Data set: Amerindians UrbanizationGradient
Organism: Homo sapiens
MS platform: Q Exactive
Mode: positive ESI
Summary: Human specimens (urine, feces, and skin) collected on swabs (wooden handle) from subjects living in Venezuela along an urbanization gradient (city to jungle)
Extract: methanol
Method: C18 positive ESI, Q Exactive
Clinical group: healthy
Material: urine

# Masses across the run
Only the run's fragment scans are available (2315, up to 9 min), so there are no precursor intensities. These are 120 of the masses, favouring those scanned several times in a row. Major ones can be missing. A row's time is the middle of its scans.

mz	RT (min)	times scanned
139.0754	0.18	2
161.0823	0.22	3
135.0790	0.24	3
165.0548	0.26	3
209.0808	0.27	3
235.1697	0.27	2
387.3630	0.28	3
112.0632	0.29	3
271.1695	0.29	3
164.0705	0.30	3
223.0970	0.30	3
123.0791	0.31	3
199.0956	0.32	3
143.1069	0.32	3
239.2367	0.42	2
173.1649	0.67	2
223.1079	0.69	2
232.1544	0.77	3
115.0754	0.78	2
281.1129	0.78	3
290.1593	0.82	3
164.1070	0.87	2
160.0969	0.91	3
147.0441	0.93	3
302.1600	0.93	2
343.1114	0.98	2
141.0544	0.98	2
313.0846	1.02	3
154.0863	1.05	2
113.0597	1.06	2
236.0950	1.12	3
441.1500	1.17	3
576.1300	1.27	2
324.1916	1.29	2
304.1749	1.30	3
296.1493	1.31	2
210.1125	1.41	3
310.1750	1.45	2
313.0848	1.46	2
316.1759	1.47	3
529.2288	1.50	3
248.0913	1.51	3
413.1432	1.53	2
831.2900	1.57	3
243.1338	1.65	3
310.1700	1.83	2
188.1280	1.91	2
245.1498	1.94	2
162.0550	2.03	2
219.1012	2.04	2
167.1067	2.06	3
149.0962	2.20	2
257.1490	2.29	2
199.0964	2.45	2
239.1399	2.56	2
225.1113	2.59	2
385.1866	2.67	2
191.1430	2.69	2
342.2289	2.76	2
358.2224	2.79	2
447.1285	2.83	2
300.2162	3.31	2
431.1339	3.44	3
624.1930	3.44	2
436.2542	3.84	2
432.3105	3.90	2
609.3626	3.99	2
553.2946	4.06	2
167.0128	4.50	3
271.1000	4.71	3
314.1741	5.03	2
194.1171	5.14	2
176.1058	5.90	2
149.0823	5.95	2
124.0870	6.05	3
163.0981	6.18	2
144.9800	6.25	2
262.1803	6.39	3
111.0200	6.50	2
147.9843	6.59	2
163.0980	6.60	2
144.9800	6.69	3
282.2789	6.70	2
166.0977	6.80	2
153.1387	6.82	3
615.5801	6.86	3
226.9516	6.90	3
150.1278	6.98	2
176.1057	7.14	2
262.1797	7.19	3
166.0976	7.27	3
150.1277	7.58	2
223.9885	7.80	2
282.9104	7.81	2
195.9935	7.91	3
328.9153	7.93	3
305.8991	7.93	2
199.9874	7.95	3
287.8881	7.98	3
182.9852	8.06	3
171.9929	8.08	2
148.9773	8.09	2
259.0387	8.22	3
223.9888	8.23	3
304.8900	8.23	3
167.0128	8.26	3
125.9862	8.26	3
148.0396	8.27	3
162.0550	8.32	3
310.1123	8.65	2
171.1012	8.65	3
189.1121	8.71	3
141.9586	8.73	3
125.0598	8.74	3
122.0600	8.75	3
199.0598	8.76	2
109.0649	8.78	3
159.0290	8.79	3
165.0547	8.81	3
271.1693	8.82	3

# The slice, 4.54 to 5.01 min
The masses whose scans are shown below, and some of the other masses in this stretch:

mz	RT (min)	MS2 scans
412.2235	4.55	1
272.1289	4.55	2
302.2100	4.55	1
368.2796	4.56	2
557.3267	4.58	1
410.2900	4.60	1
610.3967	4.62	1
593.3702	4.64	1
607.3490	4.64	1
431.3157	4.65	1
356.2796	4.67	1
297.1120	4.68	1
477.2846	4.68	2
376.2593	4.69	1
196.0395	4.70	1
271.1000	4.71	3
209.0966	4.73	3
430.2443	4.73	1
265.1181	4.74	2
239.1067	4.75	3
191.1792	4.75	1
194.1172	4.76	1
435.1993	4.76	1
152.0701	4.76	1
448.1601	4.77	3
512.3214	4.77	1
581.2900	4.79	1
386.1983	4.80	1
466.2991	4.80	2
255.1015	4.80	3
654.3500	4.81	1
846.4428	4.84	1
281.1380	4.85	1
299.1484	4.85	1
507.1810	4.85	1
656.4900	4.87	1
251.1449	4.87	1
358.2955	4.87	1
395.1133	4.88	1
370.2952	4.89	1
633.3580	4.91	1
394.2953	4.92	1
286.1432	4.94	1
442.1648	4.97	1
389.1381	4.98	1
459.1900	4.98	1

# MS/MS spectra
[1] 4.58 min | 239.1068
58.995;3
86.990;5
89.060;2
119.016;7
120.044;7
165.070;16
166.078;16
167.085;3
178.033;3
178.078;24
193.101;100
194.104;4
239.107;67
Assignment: Likely formula C16H14O2 ([M+H]+, ion C16H15O2+). Estimated probability 0.86.
Annotated peaks: 165.070: C13H9+ (C3H6O2 lost); 166.078: C13H10+•; 178.078: C14H10+•; 193.101: C15H13+ (CH2O2 lost); 239.107: C16H15O2+ (precursor)

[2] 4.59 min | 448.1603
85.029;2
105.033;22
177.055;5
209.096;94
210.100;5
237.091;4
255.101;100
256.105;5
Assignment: Likely Ketoprofen glucuronide, CC(C(=O)OC1OC(C(=O)O)C(O)C(O)C1O)c1cccc(C(=O)c2ccccc2)c1 or a close isomer (C22H22O9, [M+NH4]+). Estimated probability 0.75. Likely class: Benzene and substituted derivatives.
Annotated peaks: 105.033: C7H5O+; 177.055: C10H9O3+; 209.096: C15H13O+; 255.101: C16H15O3+ (C6H11NO6 lost)

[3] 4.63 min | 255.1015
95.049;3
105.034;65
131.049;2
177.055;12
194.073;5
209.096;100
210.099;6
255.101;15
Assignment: [M+H]+ of Ketoprofen (C16H14O3); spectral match. CC(C(=O)O)c1cccc(C(=O)c2ccccc2)c1.
Annotated peaks: 105.034: C7H5O+ benzoyl; 131.049: C9H7O+ (C7H8O2 lost); 177.055: C10H9O3+ (*C(=O)c1cccc(C(C)C(=O)O)c1); 209.096: C15H13O+ (CH2O2 lost); 255.101: C16H15O3+ (precursor)

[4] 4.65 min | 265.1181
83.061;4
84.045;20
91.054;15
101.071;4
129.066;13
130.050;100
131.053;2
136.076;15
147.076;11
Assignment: Phenylacetylglutamine, C13H16N2O4, [M+H]+, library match (level 2). SMILES NC(=O)CCC(NC(=O)Cc1ccccc1)C(=O)O.
Annotated peaks: 83.061: C4H7N2+ (C9H10O4 lost); 84.045: C4H6NO+ (C9H11NO3 lost); 91.054: C7H7+ benzyl/tropylium; 101.071: C4H9N2O+ (C9H8O3 lost); 129.066: C5H9N2O2+ (C8H8O2 lost); 130.050: C5H8NO3+ (*C(CCC(N)=O)C(=O)O); 136.076: C8H10NO+ (*NC(=O)Cc1ccccc1); 147.076: C5H11N2O3+ (*NC(CCC(N)=O)C(=O)O)

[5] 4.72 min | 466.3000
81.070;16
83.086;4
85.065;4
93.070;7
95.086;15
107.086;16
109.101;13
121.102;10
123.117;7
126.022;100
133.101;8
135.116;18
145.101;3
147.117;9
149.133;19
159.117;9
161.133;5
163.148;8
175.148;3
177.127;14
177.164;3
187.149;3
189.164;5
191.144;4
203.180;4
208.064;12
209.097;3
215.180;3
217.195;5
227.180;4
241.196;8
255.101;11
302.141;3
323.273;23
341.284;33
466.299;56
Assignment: Level 2: Taurolithocholic acid | C26H45NO5S | [M+H-H2O]+ | CC(CCC(=O)NCCS(=O)(=O)O)C1CCC2C3CCC4CC(O)CCC4(C)C3CCC12C.
Annotated peaks: 81.070: C6H9+; 83.086: C6H11+; 93.070: C7H9+; 95.086: C7H11+; 107.086: C8H11+; 109.101: C8H13+; 121.102: C9H13+; 123.117: C9H15+; 126.022: C2H8NO3S+; 133.101: C10H13+; 135.116: C10H15+; 145.101: C11H13+; 147.117: C11H15+; 149.133: C11H17+; 159.117: C12H15+; 161.133: C12H17+; 163.148: C12H19+; 175.148: C13H19+; 177.127: C12H17O+; 177.164: C13H21+; 187.149: C14H19+; 189.164: C14H21+; 191.144: C13H19O+; 203.180: C15H23+; 208.064: C7H14NO4S+ (*C(C)CCC(=O)NCCS(=O)(=O)O); 217.195: C16H25+; 227.180: C17H23+; 241.196: C18H25+; 302.141: C14H24NO4S+ (C12H20 lost); 323.273: C24H35+; 341.284: C24H37O+ (C2H7NO3S lost); 466.299: C26H44NO4S+ (precursor)

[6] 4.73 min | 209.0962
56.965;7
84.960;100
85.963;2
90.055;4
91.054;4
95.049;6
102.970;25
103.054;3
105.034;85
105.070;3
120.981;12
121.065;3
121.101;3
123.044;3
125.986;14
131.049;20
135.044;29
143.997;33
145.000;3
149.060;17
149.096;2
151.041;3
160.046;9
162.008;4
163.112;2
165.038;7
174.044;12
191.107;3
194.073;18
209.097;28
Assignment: Composition C15H13O+; not identified further. May be an in-source fragment. Some main peaks are unassigned, so the spectrum may be mixed.

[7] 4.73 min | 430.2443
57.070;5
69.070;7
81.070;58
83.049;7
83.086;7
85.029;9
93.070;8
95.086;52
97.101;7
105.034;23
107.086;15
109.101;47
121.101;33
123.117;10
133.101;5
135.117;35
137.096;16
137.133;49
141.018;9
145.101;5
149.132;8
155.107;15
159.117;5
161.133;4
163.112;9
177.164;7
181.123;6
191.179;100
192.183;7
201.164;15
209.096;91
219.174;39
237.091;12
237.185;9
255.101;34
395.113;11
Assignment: Likely formula C21H32O8 ([M+NH4]+, ion C21H36NO8+). Estimated probability 0.94.
Annotated peaks: 57.070: C4H9+; 69.070: C5H9+; 81.070: C6H9+; 83.049: C5H7O+; 83.086: C6H11+; 85.029: C4H5O2+; 93.070: C7H9+; 95.086: C7H11+; 97.101: C7H13+; 105.034: C7H5O+; 107.086: C8H11+; 109.101: C8H13+; 121.101: C9H13+; 123.117: C9H15+; 133.101: C10H13+; 135.117: C10H15+; 137.096: C9H13O+; 137.133: C10H17+; 141.018: C6H5O4+; 145.101: C11H13+; 149.132: C11H17+; 155.107: C9H15O2+; 159.117: C12H15+; 161.133: C12H17+; 163.112: C11H15O+; 177.164: C13H21+; 181.123: C11H17O2+; 191.179: C14H23+; 201.164: C15H21+; 209.096: C15H13O+; 219.174: C15H23O+; 237.185: C15H25O2+ (C6H11NO6 lost)

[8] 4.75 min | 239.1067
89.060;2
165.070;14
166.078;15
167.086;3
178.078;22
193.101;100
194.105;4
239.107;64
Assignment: Likely formula C16H14O2 ([M+H]+, ion C16H15O2+). Estimated probability 0.87.
Annotated peaks: 165.070: C13H9+ (C3H6O2 lost); 166.078: C13H10+•; 178.078: C14H10+•; 193.101: C15H13+ (CH2O2 lost); 239.107: C16H15O2+ (precursor)

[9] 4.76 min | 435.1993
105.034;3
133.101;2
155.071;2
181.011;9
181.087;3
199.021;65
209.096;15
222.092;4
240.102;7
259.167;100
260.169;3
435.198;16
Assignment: Appears at about the same time as scan 7, and together they fit one molecule, C21H32O8, as [M+NH4]+ there and [M+Na]+ here. The ion is then C21H32NaO8+.
Annotated peaks: 181.011: C6H6NaO5+; 199.021: C6H8NaO6+; 209.096: C15H13O+; 259.167: C15H24NaO2+ (C6H8O6 lost); 435.198: C21H32NaO8+ (precursor)

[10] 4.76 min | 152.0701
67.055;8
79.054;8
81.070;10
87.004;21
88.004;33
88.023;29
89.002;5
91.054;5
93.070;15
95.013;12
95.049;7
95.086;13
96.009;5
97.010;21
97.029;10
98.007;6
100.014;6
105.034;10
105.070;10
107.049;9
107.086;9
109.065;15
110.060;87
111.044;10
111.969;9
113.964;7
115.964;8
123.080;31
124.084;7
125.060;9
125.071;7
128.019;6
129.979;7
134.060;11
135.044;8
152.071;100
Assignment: Likely formula C8H9NO2 ([M+H]+, ion C8H10NO2+). Estimated probability 0.78.
Annotated peaks: 67.055: C5H7+ (C3H3NO2 lost); 79.054: C6H7+ (C2H3NO2 lost); 81.070: C6H9+ (C2HNO2 lost); 91.054: C7H7+ (CH3NO2 lost); 93.070: C7H9+ (CHNO2 lost); 95.013: C5H3O2+ (C3H7N lost); 95.049: C6H7O+ (C2H3NO lost); 97.029: C5H5O2+ (C3H5N lost); 105.034: C7H5O+ (CH5NO lost); 107.049: C7H7O+ (CH3NO lost); 109.065: C7H9O+ (HNCO lost); 110.060: C6H8NO+ (C2H2O lost); 111.044: C6H7O2+ (C2H3N lost); 125.060: C7H9O2+ (HCN lost); 134.060: C8H8NO+ (H2O lost); 135.044: C8H7O2+ (NH3 lost); 152.071: C8H10NO2+ (precursor)
Structure candidates for C8H9NO2 [M+H]+, most likely first: Acetaminophen, CC(=O)Nc1ccc(O)cc1 0.20; 3-Acetamidophenol, CC(=O)Nc1cccc(O)c1 0.08; other 0.72

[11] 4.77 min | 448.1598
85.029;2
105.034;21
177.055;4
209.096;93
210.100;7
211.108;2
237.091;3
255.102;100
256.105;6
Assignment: Likely Ketoprofen glucuronide, CC(C(=O)OC1OC(C(=O)O)C(O)C(O)C1O)c1cccc(C(=O)c2ccccc2)c1 or a close isomer (C22H22O9, [M+NH4]+). Estimated probability 0.75. Likely class: Benzene and substituted derivatives.
Annotated peaks: 105.034: C7H5O+; 177.055: C10H9O3+; 209.096: C15H13O+; 255.102: C16H15O3+ (C6H11NO6 lost)

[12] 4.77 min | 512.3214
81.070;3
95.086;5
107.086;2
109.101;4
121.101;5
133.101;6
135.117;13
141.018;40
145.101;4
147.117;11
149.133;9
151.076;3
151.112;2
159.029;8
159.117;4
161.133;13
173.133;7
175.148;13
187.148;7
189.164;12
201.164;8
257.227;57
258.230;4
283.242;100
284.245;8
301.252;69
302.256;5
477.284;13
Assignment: Likely formula C27H42O8 ([M+NH4]+, ion C27H46NO8+). Estimated probability 0.95. Likely class: Steroids and steroid derivatives.
Annotated peaks: 95.086: C7H11+; 109.101: C8H13+; 121.101: C9H13+; 133.101: C10H13+; 135.117: C10H15+; 141.018: C6H5O4+; 147.117: C11H15+; 149.133: C11H17+; 159.029: C6H7O5+; 159.117: C12H15+; 161.133: C12H17+; 173.133: C13H17+; 175.148: C13H19+; 187.148: C14H19+; 189.164: C14H21+; 201.164: C15H21+; 257.227: C19H29+; 283.242: C21H31+; 301.252: C21H33O+; 477.284: C27H41O7+ (H2O + NH3 lost)
Structure candidates for C27H42O8 [M+NH4]+, most likely first: CC(=O)C1CCC2C3CCC4CC(OC5OC(C(=O)O)C(O)C(O)C5O)CCC4(C)C3CCC12C (in silico) 0.19; other 0.81

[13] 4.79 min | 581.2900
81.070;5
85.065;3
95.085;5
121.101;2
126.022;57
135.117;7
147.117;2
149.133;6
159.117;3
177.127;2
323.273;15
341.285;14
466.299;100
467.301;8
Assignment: Composition C26H49N2O8S2+; not identified further.

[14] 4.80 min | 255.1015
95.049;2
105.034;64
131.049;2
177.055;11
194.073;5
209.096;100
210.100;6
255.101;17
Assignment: C16H14O3, seen as [M+H]+. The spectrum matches Ketoprofen, c1ccc(C(C)C(=O)O)cc1C(=O)c1ccccc1 (MSI level 2).
Annotated peaks: 105.034: C7H5O+ benzoyl; 131.049: C9H7O+ (C7H8O2 lost); 177.055: C10H9O3+ (*C(=O)c1cccc(C(C)C(=O)O)c1); 209.096: C15H13O+ (CH2O2 lost); 255.101: C16H15O3+ (precursor)

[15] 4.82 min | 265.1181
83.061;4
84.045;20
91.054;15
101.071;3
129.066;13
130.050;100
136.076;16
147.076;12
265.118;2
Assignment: [M+H]+ of Phenylacetylglutamine (C13H16N2O4); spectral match. NC(=O)CCC(NC(=O)Cc1ccccc1)C(=O)O. Compound class: Organic acids and derivatives / Carboxylic acids and derivatives.
Annotated peaks: 83.061: C4H7N2+ (C9H10O4 lost); 84.045: C4H6NO+ (C9H11NO3 lost); 91.054: C7H7+ benzyl/tropylium; 101.071: C4H9N2O+ (C9H8O3 lost); 129.066: C5H9N2O2+ (C8H8O2 lost); 130.050: C5H8NO3+ (*C(CCC(N)=O)C(=O)O); 136.076: C8H10NO+ (*NC(=O)Cc1ccccc1); 147.076: C5H11N2O3+ (*NC(CCC(N)=O)C(=O)O); 265.118: C13H17N2O4+ (precursor)

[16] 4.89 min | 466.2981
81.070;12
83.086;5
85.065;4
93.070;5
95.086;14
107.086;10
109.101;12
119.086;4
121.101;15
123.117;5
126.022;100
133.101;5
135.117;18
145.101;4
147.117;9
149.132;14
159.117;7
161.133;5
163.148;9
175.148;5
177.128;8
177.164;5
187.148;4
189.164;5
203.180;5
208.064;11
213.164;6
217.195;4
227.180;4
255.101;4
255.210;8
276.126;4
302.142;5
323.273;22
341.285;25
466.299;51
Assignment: Taurolithocholic acid, C26H45NO5S, [M+H-H2O]+, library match (level 2). SMILES CC(CCC(=O)NCCS(=O)(=O)O)C1CCC2C3CCC4CC(O)CCC4(C)C3CCC12C. Class: Steroids and steroid derivatives.
Annotated peaks: 81.070: C6H9+; 83.086: C6H11+; 93.070: C7H9+; 95.086: C7H11+; 107.086: C8H11+; 109.101: C8H13+; 119.086: C9H11+; 121.101: C9H13+; 123.117: C9H15+; 126.022: C2H8NO3S+; 133.101: C10H13+; 135.117: C10H15+; 145.101: C11H13+; 147.117: C11H15+; 149.132: C11H17+; 159.117: C12H15+; 161.133: C12H17+; 163.148: C12H19+; 175.148: C13H19+; 177.128: C12H17O+; 177.164: C13H21+; 187.148: C14H19+; 189.164: C14H21+; 203.180: C15H23+; 208.064: C7H14NO4S+ (*C(C)CCC(=O)NCCS(=O)(=O)O); 213.164: C16H21+; 217.195: C16H25+; 227.180: C17H23+; 276.126: C12H22NO4S+ (C14H22 lost); 302.142: C14H24NO4S+ (C12H20 lost); 323.273: C24H35+; 341.285: C24H37O+ (C2H7NO3S lost); 466.299: C26H44NO4S+ (precursor)

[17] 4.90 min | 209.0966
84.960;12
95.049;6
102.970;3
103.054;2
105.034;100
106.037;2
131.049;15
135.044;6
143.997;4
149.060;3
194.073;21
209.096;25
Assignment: Composition C15H13O+; not identified further. May be an in-source fragment. Estimated probability 0.97.
Annotated peaks: 95.049: C6H7O+ (C9H6 lost); 105.034: C7H5O+ (C8H8 lost); 131.049: C9H7O+ (C6H6 lost); 194.073: C14H10O+•; 209.096: C15H13O+ (precursor)

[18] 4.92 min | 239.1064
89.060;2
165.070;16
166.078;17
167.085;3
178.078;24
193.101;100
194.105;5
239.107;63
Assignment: Likely formula C16H14O2 ([M+H]+, ion C16H15O2+). Estimated probability 0.87.
Annotated peaks: 165.070: C13H9+ (C3H6O2 lost); 166.078: C13H10+•; 178.078: C14H10+•; 193.101: C15H13+ (CH2O2 lost); 239.107: C16H15O2+ (precursor)

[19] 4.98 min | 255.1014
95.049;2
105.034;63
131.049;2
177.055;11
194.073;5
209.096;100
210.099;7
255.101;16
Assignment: Ketoprofen, C16H14O3, [M+H]+, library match (level 2). SMILES CC(C(=O)O)c1cccc(C(=O)c2ccccc2)c1 A positional isomer or stereoisomer could give the same spectrum. (Benzenoids / Benzene and substituted derivatives).
Annotated peaks: 105.034: C7H5O+ benzoyl; 131.049: C9H7O+ (C7H8O2 lost); 177.055: C10H9O3+ (*C(=O)c1cccc(C(C)C(=O)O)c1); 209.096: C15H13O+ (CH2O2 lost); 255.101: C16H15O3+ (precursor)

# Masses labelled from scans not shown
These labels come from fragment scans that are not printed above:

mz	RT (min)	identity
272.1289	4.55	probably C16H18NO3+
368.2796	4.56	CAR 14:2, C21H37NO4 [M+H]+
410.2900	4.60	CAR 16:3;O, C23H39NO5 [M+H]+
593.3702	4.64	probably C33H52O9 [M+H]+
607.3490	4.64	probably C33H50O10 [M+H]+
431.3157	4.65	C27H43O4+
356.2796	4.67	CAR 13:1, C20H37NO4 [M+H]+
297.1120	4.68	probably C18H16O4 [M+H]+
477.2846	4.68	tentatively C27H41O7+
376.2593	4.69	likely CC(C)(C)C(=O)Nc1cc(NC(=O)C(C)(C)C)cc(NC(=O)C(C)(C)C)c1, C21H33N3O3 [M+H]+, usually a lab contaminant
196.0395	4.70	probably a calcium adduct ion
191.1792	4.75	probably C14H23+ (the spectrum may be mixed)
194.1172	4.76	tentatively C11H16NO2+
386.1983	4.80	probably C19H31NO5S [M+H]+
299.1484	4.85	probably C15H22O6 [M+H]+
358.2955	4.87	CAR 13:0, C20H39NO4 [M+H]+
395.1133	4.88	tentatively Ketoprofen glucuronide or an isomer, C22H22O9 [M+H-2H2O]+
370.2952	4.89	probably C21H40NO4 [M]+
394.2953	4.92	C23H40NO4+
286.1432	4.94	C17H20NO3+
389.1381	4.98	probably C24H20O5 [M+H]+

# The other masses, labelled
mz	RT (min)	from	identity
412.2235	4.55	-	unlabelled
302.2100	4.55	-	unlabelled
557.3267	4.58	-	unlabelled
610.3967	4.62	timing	probably [M+NH4]+ of the molecule that gives 593.3702 (C33H52O9)
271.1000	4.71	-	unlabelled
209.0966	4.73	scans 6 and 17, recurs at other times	probably C15H13O+ (the spectrum may be mixed) (perhaps background, or a peak's tail)
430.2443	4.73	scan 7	probably C21H32O8 [M+NH4]+
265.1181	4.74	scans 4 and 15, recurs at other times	putatively Phenylacetylglutamine, C13H16N2O4 [M+H]+ (perhaps background, or a peak's tail)
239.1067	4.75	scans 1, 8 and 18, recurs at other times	probably C16H14O2 [M+H]+ (perhaps background, or a peak's tail)
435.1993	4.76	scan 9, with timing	probably [M+Na]+ of the molecule that gives 430.2443 (C21H32O8)
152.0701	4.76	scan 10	probably C8H9NO2 [M+H]+
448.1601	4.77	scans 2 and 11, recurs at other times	likely Ketoprofen glucuronide or an isomer, C22H22O9 [M+NH4]+ (perhaps background, or a peak's tail)
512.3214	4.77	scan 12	probably C27H42O8 [M+NH4]+
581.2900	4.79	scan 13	probably C26H49N2O8S2+
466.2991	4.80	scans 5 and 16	putatively Taurolithocholic acid, C26H45NO5S [M+H-H2O]+
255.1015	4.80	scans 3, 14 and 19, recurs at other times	putatively Ketoprofen, C16H14O3 [M+H]+ (perhaps background, or a peak's tail)
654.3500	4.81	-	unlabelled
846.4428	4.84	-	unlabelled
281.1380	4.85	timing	probably [M+H-H2O]+ of the molecule that gives 299.1484 (C15H22O6)
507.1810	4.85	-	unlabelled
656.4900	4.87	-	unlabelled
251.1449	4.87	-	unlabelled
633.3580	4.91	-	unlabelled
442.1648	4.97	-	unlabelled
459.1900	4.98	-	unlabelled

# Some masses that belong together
- At 4.64 min, 2 masses probably come from one molecule, C33H52O9: 593.3702 [M+H]+ and 610.3967 [M+NH4]+.
- At 4.73 min, 2 masses probably come from one molecule, C21H32O8: 430.2443 [M+NH4]+ and 435.1993 [M+Na]+.
- At 4.85 min, 2 masses probably come from one molecule, C15H22O6: 299.1484 [M+H]+ and 281.1380 [M+H-H2O]+.